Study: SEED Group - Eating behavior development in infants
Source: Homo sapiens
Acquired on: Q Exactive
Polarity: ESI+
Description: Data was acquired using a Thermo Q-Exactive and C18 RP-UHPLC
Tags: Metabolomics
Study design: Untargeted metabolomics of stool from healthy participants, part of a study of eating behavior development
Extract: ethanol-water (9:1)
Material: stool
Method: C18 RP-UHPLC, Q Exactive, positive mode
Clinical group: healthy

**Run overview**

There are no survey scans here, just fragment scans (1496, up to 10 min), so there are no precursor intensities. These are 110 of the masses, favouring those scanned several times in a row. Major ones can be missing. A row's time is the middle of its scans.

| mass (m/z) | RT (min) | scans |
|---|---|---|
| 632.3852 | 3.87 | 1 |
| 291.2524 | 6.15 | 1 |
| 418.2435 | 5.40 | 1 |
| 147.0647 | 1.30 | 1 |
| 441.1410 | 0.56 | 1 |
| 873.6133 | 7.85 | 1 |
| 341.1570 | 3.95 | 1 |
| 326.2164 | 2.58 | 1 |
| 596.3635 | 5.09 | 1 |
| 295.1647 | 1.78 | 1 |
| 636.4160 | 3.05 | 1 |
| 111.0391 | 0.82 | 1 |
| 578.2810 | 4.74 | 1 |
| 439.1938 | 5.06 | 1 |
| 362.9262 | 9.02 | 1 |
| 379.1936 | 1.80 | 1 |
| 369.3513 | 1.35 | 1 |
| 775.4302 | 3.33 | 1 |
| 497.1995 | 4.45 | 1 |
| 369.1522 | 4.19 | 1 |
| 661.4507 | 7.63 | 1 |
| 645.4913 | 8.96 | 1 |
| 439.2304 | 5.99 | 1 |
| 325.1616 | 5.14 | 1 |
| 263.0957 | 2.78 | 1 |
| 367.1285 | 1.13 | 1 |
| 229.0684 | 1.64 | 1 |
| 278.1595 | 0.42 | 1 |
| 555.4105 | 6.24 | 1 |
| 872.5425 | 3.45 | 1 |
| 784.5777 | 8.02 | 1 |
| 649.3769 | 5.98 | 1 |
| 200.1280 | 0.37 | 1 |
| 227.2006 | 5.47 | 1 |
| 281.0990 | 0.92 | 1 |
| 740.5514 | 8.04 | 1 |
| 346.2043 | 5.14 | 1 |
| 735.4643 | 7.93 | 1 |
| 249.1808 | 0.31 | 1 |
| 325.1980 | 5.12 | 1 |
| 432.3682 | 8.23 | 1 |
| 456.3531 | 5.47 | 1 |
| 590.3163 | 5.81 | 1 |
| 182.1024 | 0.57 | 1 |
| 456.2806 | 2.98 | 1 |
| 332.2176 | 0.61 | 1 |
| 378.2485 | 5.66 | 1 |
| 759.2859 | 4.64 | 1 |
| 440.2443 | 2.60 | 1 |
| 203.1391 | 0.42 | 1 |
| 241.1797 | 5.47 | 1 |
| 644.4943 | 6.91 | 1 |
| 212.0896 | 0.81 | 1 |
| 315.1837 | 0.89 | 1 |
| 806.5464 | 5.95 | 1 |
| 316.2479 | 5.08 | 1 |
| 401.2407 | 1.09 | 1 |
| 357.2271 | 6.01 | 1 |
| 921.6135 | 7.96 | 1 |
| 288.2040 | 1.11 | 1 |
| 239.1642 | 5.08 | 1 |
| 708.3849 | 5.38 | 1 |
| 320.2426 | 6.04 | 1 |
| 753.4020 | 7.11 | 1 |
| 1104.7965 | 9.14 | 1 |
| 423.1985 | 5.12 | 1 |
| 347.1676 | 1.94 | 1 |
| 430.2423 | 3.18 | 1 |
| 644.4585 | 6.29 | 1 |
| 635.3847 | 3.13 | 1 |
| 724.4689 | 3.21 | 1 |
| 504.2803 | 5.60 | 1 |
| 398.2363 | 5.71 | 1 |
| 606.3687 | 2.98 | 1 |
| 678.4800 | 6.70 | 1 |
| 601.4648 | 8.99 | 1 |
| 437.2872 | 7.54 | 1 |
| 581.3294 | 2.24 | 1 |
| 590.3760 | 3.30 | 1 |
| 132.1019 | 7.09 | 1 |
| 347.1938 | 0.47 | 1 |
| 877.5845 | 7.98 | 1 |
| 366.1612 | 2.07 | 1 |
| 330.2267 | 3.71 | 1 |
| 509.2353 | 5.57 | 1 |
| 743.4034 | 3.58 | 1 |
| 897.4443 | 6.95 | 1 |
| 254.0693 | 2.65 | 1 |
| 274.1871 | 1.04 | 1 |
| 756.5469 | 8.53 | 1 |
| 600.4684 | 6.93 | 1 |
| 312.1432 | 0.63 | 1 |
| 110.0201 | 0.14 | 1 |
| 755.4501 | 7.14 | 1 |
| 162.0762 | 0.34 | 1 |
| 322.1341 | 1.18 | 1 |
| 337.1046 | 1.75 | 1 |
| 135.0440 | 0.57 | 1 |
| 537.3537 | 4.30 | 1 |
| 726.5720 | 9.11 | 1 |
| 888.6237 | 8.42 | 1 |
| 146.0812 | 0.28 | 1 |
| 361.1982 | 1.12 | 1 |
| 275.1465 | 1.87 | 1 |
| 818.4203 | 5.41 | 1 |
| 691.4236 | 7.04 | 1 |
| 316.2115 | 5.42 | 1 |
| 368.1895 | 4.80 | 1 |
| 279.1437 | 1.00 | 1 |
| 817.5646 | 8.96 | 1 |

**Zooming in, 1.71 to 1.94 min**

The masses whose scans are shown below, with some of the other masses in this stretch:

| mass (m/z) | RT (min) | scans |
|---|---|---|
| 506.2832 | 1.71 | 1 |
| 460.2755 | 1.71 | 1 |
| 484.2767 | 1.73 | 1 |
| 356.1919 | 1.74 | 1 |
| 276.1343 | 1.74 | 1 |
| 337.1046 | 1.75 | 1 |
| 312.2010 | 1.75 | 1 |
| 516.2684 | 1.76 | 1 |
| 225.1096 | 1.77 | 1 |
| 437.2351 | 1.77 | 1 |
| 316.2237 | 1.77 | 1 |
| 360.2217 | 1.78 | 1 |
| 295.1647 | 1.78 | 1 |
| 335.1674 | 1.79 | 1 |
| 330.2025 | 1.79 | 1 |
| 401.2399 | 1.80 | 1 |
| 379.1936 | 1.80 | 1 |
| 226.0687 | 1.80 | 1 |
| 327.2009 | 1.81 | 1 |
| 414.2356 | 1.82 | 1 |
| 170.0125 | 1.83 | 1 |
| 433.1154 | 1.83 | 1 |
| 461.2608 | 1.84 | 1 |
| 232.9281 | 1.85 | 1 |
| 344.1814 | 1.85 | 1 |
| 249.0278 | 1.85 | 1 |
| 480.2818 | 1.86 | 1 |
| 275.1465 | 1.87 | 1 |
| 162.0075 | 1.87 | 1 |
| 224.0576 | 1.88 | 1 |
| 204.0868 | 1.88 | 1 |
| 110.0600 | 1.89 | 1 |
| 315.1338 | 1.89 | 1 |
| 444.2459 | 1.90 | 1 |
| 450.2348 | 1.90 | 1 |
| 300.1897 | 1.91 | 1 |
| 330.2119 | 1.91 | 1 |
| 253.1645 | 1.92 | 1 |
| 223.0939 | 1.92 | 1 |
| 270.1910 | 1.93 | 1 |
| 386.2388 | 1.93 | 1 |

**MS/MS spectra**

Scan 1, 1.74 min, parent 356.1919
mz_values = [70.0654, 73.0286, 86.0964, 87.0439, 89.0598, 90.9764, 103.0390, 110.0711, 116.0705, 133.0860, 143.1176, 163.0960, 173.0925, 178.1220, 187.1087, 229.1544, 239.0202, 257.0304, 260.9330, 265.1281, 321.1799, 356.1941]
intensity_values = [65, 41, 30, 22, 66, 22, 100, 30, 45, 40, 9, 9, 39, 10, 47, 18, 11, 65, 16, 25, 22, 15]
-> Tentative composition C14H30NO9+. Estimated probability 0.90. Likely class: Carboxylic acids and derivatives. A better scan would help confirm this.
Fragment ions:
  356.1941 precursor
  265.1281 C11H21O7+
  178.1220 C11H16NO+
  163.0960 C7H15O4+
  103.0390 C4H7O3+
  89.0598 C4H9O2+
  87.0439 C4H7O2+
  73.0286 C3H5O2+

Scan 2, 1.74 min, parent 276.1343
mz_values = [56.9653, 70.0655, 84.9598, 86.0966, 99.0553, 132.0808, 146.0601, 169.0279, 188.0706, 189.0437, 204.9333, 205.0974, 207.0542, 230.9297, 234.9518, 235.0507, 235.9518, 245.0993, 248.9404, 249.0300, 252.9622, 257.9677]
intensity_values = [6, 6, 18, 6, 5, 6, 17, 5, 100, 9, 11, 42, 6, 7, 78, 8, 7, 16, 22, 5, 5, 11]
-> Tentative composition C14H18N3O3+. Another ion of the same compound would help confirm this. Estimated probability 0.50.
Fragment ions:
  205.0974 C11H13N2O2+
  188.0706 C11H10NO2+
  146.0601 C9H8NO+
  132.0808 C9H10N+
  99.0553 C4H7N2O+
  86.0966 C5H12N+
  70.0655 C4H8N+

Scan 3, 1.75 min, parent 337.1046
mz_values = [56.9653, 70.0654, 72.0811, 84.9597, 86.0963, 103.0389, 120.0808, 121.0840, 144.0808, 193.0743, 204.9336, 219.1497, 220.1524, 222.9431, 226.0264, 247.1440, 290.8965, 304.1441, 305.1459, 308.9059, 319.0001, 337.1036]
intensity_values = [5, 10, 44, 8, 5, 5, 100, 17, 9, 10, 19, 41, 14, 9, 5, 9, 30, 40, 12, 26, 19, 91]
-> By mass alone: 144.0808 C10H10N+, 120.0808 C8H10N+, 103.0389 C4H7O3+, 86.0963 C5H12N+, 72.0811 C4H10N+, 70.0654 C4H8N+.

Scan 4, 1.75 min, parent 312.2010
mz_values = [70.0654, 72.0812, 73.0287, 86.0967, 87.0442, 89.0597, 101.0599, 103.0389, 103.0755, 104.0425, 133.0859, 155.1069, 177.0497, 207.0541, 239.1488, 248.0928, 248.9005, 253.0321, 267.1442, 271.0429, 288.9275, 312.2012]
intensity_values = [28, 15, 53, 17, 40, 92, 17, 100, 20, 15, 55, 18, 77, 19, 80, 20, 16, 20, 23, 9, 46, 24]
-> Ion formula C13H30NO7+; adduct and structure open. A better scan would help confirm this. Estimated probability 0.91.
Fragment ions:
  312.2012 precursor
  267.1442 C11H23O7+
  239.1488 C10H23O6+
  155.1069 C9H15O2+
  103.0755 C5H11O2+
  103.0389 C4H7O3+
  101.0599 C5H9O2+
  89.0597 C4H9O2+
  87.0442 C4H7O2+
  73.0287 C3H5O2+

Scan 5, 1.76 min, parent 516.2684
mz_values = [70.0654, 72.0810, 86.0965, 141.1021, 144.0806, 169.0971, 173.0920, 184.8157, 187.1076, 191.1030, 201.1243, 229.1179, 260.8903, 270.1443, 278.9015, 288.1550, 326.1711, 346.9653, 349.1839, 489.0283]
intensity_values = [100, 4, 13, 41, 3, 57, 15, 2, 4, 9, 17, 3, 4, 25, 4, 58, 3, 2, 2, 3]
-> C22H38N5O9+; most likely C22H37N5O9 as [M+H]+. No structure assigned. Estimated probability 1.00. Likely class: Polypeptides.
Ranked candidates for C22H37N5O9 [M+H]+:
  CC(C)CC(NC(=O)C(N)CC(=O)O)C(=O)N1CCCC1C(=O)NC(C)C(=O)NC(C(=O)O)C(C)O (in silico), p=6%
  CCC(C)C(NC(=O)C(N)CC(=O)O)C(=O)N1CCCC1C(=O)NC(C)C(=O)NC(C(=O)O)C(C)O (in silico), p=5%
  other, p=89%
Fragment ions:
  288.1550 C12H22N3O5+
  270.1443 C12H20N3O4+
  201.1243 C9H17N2O3+
  191.1030 C7H15N2O4+
  173.0920 C7H13N2O3+
  169.0971 C8H13N2O2+
  141.1021 C7H13N2O+
  86.0965 C5H12N+
  70.0654 C4H8N+

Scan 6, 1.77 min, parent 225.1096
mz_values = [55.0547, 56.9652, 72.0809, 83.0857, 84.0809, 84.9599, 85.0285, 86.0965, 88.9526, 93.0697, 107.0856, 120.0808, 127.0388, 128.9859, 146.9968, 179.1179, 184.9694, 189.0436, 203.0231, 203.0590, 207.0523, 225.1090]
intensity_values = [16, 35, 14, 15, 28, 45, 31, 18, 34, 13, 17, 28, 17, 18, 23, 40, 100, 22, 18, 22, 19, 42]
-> By mass alone: 120.0808 C8H10N+, 86.0965 C5H12N+, 85.0285 C4H5O2+, 84.0809 C5H10N+, 83.0857 C6H11+, 72.0809 C4H10N+, 55.0547 C4H7+.

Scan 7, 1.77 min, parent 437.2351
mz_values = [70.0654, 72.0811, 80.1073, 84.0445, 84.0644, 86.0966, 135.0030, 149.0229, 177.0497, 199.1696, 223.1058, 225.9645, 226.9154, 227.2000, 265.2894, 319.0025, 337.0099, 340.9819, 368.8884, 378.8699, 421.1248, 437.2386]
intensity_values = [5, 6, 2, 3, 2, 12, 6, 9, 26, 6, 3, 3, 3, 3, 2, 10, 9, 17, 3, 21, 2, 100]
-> Tentative composition C19H34N4NaO6+. Another ion of the same compound would help confirm this. Estimated probability 0.61.
Fragment ions:
  437.2386 precursor
  227.2000 C14H27O2+
  223.1058 C9H16N2NaO3+
  199.1696 C12H23O2+
  177.0497 C5H9N2O5+
  149.0229 C8H5O3+
  135.0030 C2H3N2O5+
  86.0966 C5H12N+
  84.0445 C4H6NO+
  72.0811 C4H10N+
  70.0654 C4H8N+

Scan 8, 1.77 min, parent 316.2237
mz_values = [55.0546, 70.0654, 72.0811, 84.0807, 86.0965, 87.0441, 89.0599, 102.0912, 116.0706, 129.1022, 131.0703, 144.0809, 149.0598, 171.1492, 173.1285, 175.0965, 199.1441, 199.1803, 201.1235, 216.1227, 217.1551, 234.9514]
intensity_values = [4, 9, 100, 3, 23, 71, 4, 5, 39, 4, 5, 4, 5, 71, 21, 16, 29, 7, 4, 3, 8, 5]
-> Tentatively CC(C)C(N)C(=O)NC(C(=O)NC(C(=O)O)C(C)C)C(C)C or a related isomer (C15H29N3O4, [M+H]+). Estimated probability 0.67. Likely class: Polypeptides.
Fragment ions:
  217.1551 C10H21N2O3+
  199.1803 C11H23N2O+
  199.1441 C10H19N2O2+
  175.0965 C8H15O4+
  173.1285 C8H17N2O2+
  171.1492 C9H19N2O+
  149.0598 C9H9O2+
  144.0809 C10H10N+
  131.0703 C6H11O3+
  129.1022 C6H13N2O+
  116.0706 C5H10NO2+
  102.0912 C5H12NO+
  87.0441 C4H7O2+
  86.0965 C5H12N+
  72.0811 C4H10N+
  70.0654 C4H8N+
  55.0546 C4H7+

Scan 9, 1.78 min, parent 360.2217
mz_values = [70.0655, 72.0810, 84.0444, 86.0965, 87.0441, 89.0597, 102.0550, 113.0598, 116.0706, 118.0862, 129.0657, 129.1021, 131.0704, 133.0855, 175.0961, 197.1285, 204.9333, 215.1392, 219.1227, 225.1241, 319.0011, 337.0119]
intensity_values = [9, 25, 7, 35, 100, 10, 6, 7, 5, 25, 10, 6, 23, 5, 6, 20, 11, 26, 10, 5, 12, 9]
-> By mass alone: 131.0704 C6H11O3+, 129.1021 C6H13N2O+, 129.0657 C5H9N2O2+, 118.0862 C5H12NO2+, 116.0706 C5H10NO2+, 113.0598 C6H9O2+, 102.0550 C4H8NO2+, 89.0597 C4H9O2+, 87.0441 C4H7O2+, 86.0965 C5H12N+, 84.0444 C4H6NO+, 72.0810 C4H10N+, 70.0655 C4H8N+.

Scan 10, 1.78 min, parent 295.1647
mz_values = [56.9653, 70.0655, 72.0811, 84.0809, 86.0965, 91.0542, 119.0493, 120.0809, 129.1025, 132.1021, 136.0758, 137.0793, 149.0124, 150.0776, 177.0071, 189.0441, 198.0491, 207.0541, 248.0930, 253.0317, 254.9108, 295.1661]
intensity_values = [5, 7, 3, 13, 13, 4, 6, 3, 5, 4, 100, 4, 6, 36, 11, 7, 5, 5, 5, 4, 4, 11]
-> Tentatively H-Tyr-Leu-OH, CC(C)CC(NC(=O)C(N)Cc1ccc(O)cc1)C(=O)O or a related isomer (C15H22N2O4, [M+H]+). Estimated probability 0.58.
Ranked candidates for C15H22N2O4 [M+H]+:
  H-Tyr-Leu-OH, CC(C)CC(NC(=O)C(N)Cc1ccc(O)cc1)C(=O)O, p=6%
  H-Tyr-Ile-OH, CCC(C)C(NC(=O)C(N)Cc1ccc(O)cc1)C(=O)O, p=5%
  other, p=89%
Fragment ions:
  295.1661 precursor
  136.0758 C8H10NO+
  129.1025 C6H13N2O+
  119.0493 C8H7O+
  86.0965 C5H12N+
  84.0809 C5H10N+
  70.0655 C4H8N+

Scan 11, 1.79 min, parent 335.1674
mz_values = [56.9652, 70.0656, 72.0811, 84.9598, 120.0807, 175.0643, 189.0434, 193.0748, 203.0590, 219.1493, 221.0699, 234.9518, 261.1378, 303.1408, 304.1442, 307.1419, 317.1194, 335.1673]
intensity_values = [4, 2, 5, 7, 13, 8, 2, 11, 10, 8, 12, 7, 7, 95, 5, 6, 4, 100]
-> Neutral losses: CH4O to 303.1408. By mass alone: 120.0807 C8H10N+, 72.0811 C4H10N+.

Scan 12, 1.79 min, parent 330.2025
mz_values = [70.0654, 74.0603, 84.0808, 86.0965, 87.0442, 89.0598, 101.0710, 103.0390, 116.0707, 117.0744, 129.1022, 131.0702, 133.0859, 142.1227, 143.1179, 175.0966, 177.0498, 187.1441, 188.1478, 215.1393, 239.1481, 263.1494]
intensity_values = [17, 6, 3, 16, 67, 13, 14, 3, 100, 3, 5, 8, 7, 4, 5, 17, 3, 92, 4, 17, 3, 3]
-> Tentatively Thr-Ile-Pro, CCC(C)C(NC(=O)C(N)C(C)O)C(=O)N1CCCC1C(=O)O or a related isomer (C15H27N3O5, [M+H]+). Estimated probability 0.51. Likely class: Carboxylic acids and derivatives.
Fragment ions:
  215.1393 C10H19N2O3+
  187.1441 C9H19N2O2+
  175.0966 C8H15O4+
  143.1179 C7H15N2O+
  142.1227 C8H16NO+
  131.0702 C6H11O3+
  129.1022 C6H13N2O+
  116.0707 C5H10NO2+
  101.0710 C4H9N2O+
  89.0598 C4H9O2+
  87.0442 C4H7O2+
  86.0965 C5H12N+
  74.0603 C3H8NO+
  70.0654 C4H8N+

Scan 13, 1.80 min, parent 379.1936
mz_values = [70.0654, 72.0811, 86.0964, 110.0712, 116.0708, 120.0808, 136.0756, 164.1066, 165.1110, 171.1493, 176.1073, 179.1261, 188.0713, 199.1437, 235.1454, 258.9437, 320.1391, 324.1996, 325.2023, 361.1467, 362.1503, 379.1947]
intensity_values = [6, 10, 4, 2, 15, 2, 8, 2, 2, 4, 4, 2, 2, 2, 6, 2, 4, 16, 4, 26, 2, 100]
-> By mass alone: 171.1493 C9H19N2O+, 136.0756 C8H10NO+, 120.0808 C8H10N+, 116.0708 C5H10NO2+, 110.0712 C5H8N3+, 86.0964 C5H12N+, 72.0811 C4H10N+, 70.0654 C4H8N+.

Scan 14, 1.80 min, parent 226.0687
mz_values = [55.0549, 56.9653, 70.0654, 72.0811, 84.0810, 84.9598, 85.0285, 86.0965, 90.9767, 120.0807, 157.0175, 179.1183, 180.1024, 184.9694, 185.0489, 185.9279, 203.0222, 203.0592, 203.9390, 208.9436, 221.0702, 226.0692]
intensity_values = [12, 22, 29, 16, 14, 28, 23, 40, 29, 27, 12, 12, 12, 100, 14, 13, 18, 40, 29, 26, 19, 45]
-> Ion formula C8H13NNaO5+; adduct and structure open. Another ion of the same compound would help confirm this. Much of the strong signal is not assigned to this ion.

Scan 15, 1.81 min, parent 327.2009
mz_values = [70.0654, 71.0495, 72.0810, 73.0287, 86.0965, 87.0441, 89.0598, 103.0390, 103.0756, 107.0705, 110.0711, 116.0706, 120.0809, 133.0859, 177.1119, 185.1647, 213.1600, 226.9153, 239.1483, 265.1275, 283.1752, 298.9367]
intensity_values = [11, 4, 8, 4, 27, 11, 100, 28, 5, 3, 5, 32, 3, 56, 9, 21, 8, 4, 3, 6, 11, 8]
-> By mass alone: 116.0706 C5H10NO2+, 110.0711 C5H8N3+, 103.0756 C5H11O2+, 103.0390 C4H7O3+, 89.0598 C4H9O2+, 87.0441 C4H7O2+, 86.0965 C5H12N+, 72.0810 C4H10N+, 70.0654 C4H8N+.

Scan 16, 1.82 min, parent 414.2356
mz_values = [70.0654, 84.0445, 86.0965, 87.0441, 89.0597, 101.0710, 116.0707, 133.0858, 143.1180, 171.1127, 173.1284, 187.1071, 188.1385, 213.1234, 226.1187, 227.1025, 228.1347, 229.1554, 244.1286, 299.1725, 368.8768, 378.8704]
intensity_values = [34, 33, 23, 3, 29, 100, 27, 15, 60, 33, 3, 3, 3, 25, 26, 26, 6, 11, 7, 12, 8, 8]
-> By mass alone: 171.1127 C8H15N2O2+, 143.1180 C7H15N2O+, 116.0707 C5H10NO2+, 101.0710 C4H9N2O+, 89.0597 C4H9O2+, 86.0965 C5H12N+, 84.0445 C4H6NO+, 70.0654 C4H8N+.

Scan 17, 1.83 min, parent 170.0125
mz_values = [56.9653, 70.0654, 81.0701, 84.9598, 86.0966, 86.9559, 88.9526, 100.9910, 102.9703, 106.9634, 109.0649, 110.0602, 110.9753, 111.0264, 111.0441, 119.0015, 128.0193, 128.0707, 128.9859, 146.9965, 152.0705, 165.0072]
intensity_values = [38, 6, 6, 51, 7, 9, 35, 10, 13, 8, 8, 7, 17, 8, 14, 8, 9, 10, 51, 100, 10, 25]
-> Probably not a sample metabolite as such: calcium adduct ion, CaC5H8NO3+. Estimated probability 0.79.

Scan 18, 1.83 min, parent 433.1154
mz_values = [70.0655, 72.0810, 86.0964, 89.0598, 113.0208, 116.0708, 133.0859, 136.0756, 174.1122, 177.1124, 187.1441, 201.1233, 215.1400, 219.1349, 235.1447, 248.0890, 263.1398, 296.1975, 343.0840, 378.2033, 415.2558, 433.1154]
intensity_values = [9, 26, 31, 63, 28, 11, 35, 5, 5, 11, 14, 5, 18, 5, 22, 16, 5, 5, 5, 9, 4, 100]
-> Tentative composition C17H22N4NaO6S+. Another ion of the same compound would help confirm this. Estimated probability 0.73.
Fragment ions:
  433.1154 precursor
  343.0840 C14H16N4NaO3S+
  263.1398 C14H19N2O3+
  248.0890 C11H15NNaO4+
  235.1447 C13H19N2O2+
  201.1233 C9H17N2O3+
  187.1441 C9H19N2O2+
  177.1124 C8H17O4+
  174.1122 C8H16NO3+
  136.0756 C8H10NO+
  116.0708 C5H10NO2+
  113.0208 C3H6NaO3+
  89.0598 C4H9O2+
  86.0964 C5H12N+
  72.0810 C4H10N+
  70.0655 C4H8N+

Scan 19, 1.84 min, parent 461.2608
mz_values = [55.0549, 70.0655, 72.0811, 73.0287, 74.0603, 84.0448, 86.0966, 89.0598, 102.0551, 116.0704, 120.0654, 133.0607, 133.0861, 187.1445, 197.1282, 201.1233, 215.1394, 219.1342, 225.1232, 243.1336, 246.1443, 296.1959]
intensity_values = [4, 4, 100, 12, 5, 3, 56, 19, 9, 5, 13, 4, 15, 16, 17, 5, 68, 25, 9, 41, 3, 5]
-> C20H37N4O8+; most likely C20H36N4O8 as [M+H]+. No structure assigned. Estimated probability 0.96.
Fragment ions:
  296.1959 C15H26N3O3+
  243.1336 C11H19N2O4+
  225.1232 C11H17N2O3+
  219.1342 C9H19N2O4+
  215.1394 C10H19N2O3+
  201.1233 C9H17N2O3+
  197.1282 C10H17N2O2+
  187.1445 C9H19N2O2+
  133.0607 C4H9N2O3+
  120.0654 C4H10NO3+
  116.0704 C5H10NO2+
  102.0551 C4H8NO2+
  89.0598 C4H9O2+
  86.0966 C5H12N+
  74.0603 C3H8NO+
  73.0287 C3H5O2+
  72.0811 C4H10N+

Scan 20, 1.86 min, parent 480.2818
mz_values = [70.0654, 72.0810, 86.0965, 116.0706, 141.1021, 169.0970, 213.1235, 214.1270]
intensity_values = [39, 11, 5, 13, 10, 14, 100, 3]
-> Tentatively CC(N)C(=O)N1CCCC1C(=O)NC(C(=O)N1CCCC1C(=O)N1CCCC1C(=O)O)C(C)C or a related isomer (C23H37N5O6, [M+H]+). Estimated probability 0.51. Likely class: Polypeptides.
Ranked candidates for C23H37N5O6 [M+H]+:
  CC(N)C(=O)N1CCCC1C(=O)NC(C(=O)N1CCCC1C(=O)N1CCCC1C(=O)O)C(C)C, p=34%
  CC(N)C(=O)NC(C(=O)N1CCCC1C(=O)N1CCCC1C(=O)N1CCCC1C(=O)O)C(C)C (in silico), p=4%
  CC(NC(=O)C(NC(=O)C1CCCN1)C(C)C)C(=O)N1CCCC1C(=O)N1CCCC1C(=O)O (in silico), p=4%
  CCC(C)C(NC(=O)CN)C(=O)N1CCCC1C(=O)N1CCCC1C(=O)N1CCCC1C(=O)O (in silico), p=3%
  other, p=55%
Fragment ions:
  213.1235 C10H17N2O3+
  169.0970 C8H13N2O2+
  141.1021 C7H13N2O+
  116.0706 C5H10NO2+
  86.0965 C5H12N+
  72.0810 C4H10N+
  70.0654 C4H8N+

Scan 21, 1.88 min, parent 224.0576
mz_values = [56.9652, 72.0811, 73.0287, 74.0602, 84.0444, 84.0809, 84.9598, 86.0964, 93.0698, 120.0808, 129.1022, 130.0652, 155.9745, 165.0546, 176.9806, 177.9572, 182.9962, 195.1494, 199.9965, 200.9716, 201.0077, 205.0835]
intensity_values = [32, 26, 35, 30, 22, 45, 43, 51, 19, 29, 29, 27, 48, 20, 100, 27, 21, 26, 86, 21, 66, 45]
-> By mass alone: 130.0652 C9H8N+, 120.0808 C8H10N+, 93.0698 C7H9+, 86.0964 C5H12N+, 84.0809 C5H10N+, 84.0444 C4H6NO+, 74.0602 C3H8NO+, 73.0287 C3H5O2+, 72.0811 C4H10N+.

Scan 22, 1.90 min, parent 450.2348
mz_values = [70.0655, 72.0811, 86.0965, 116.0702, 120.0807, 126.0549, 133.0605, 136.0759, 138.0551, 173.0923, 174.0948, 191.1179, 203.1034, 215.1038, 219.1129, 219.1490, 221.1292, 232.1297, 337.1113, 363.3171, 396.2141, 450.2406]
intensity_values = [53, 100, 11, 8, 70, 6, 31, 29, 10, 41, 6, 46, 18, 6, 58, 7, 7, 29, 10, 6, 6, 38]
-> C21H32N5O6+; most likely C21H31N5O6 as [M+H]+. No structure assigned. Estimated probability 0.73.
Fragment ions:
  396.2141 C19H30N3O6+
  232.1297 C9H18N3O4+
  221.1292 C12H17N2O2+
  219.1490 C13H19N2O+
  219.1129 C12H15N2O2+
  203.1034 C8H15N2O4+
  191.1179 C11H15N2O+
  173.0923 C7H13N2O3+
  138.0551 C7H8NO2+
  136.0759 C8H10NO+
  133.0605 C4H9N2O3+
  126.0549 C6H8NO2+
  120.0807 C8H10N+
  116.0702 C5H10NO2+
  86.0965 C5H12N+
  72.0811 C4H10N+
  70.0655 C4H8N+

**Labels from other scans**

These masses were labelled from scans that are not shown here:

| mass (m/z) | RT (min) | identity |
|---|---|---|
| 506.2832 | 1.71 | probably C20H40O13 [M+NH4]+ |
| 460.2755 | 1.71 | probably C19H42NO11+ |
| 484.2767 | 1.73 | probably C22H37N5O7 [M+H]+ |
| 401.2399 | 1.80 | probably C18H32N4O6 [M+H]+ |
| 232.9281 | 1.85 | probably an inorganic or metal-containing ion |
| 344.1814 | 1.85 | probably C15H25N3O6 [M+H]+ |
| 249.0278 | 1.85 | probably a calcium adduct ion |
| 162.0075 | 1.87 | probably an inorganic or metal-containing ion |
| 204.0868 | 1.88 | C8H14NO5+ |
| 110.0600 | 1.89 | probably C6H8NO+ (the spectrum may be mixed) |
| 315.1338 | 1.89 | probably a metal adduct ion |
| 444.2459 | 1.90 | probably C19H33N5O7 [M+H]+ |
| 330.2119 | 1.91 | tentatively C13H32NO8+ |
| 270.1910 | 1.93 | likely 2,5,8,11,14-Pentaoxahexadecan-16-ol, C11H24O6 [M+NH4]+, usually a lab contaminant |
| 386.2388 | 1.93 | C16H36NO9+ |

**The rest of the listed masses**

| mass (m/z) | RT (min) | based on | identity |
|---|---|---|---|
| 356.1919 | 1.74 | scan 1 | tentatively C14H30NO9+ |
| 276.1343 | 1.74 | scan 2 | tentatively C14H18N3O3+ |
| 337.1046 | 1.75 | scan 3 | unknown |
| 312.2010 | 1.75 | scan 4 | probably C13H30NO7+ |
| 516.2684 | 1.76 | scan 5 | probably C22H37N5O9 [M+H]+ |
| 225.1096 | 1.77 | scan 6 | unknown |
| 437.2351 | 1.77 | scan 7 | tentatively C19H34N4NaO6+ |
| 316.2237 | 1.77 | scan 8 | tentatively CC(C)C(N)C(=O)NC(C(=O)NC(C(=O)O)C(C)C)C(C)C or an isomer, C15H29N3O4 [M+H]+ |
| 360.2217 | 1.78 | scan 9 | unknown |
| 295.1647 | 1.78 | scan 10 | tentatively H-Tyr-Leu-OH or an isomer, C15H22N2O4 [M+H]+ |
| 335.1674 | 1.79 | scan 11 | unknown |
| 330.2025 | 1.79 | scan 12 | tentatively Thr-Ile-Pro or an isomer, C15H27N3O5 [M+H]+ |
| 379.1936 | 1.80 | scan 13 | unknown |
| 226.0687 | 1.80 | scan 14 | probably C8H13NNaO5+ (the spectrum may be mixed) |
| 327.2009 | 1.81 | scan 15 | unknown |
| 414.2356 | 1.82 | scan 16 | unknown |
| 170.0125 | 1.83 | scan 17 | probably a calcium adduct ion |
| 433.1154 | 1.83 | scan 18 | tentatively C17H22N4NaO6S+ |
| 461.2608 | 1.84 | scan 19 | probably C20H36N4O8 [M+H]+ |
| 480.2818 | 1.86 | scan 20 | tentatively CC(N)C(=O)N1CCCC1C(=O)NC(C(=O)N1CCCC1C(=O)N1CCCC1C(=O)O)C(C)C or an isomer, C23H37N5O6 [M+H]+ |
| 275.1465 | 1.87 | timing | probably [M+Na]+ of the molecule that gives 270.1910 (likely 2,5,8,11,14-Pentaoxahexadecan-16-ol), usually a lab contaminant |
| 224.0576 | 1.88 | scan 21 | unknown |
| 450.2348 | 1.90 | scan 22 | probably C21H31N5O6 [M+H]+ |
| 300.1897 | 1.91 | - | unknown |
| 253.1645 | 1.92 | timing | probably [M+H]+ of the molecule that gives 270.1910 (likely 2,5,8,11,14-Pentaoxahexadecan-16-ol), usually a lab contaminant |
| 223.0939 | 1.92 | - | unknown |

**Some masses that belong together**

- At 1.93 min, 3 masses probably come from one molecule, likely 2,5,8,11,14-Pentaoxahexadecan-16-ol (C11H24O6), usually a lab contaminant: 270.1910 [M+NH4]+, 253.1645 [M+H]+ and 275.1465 [M+Na]+.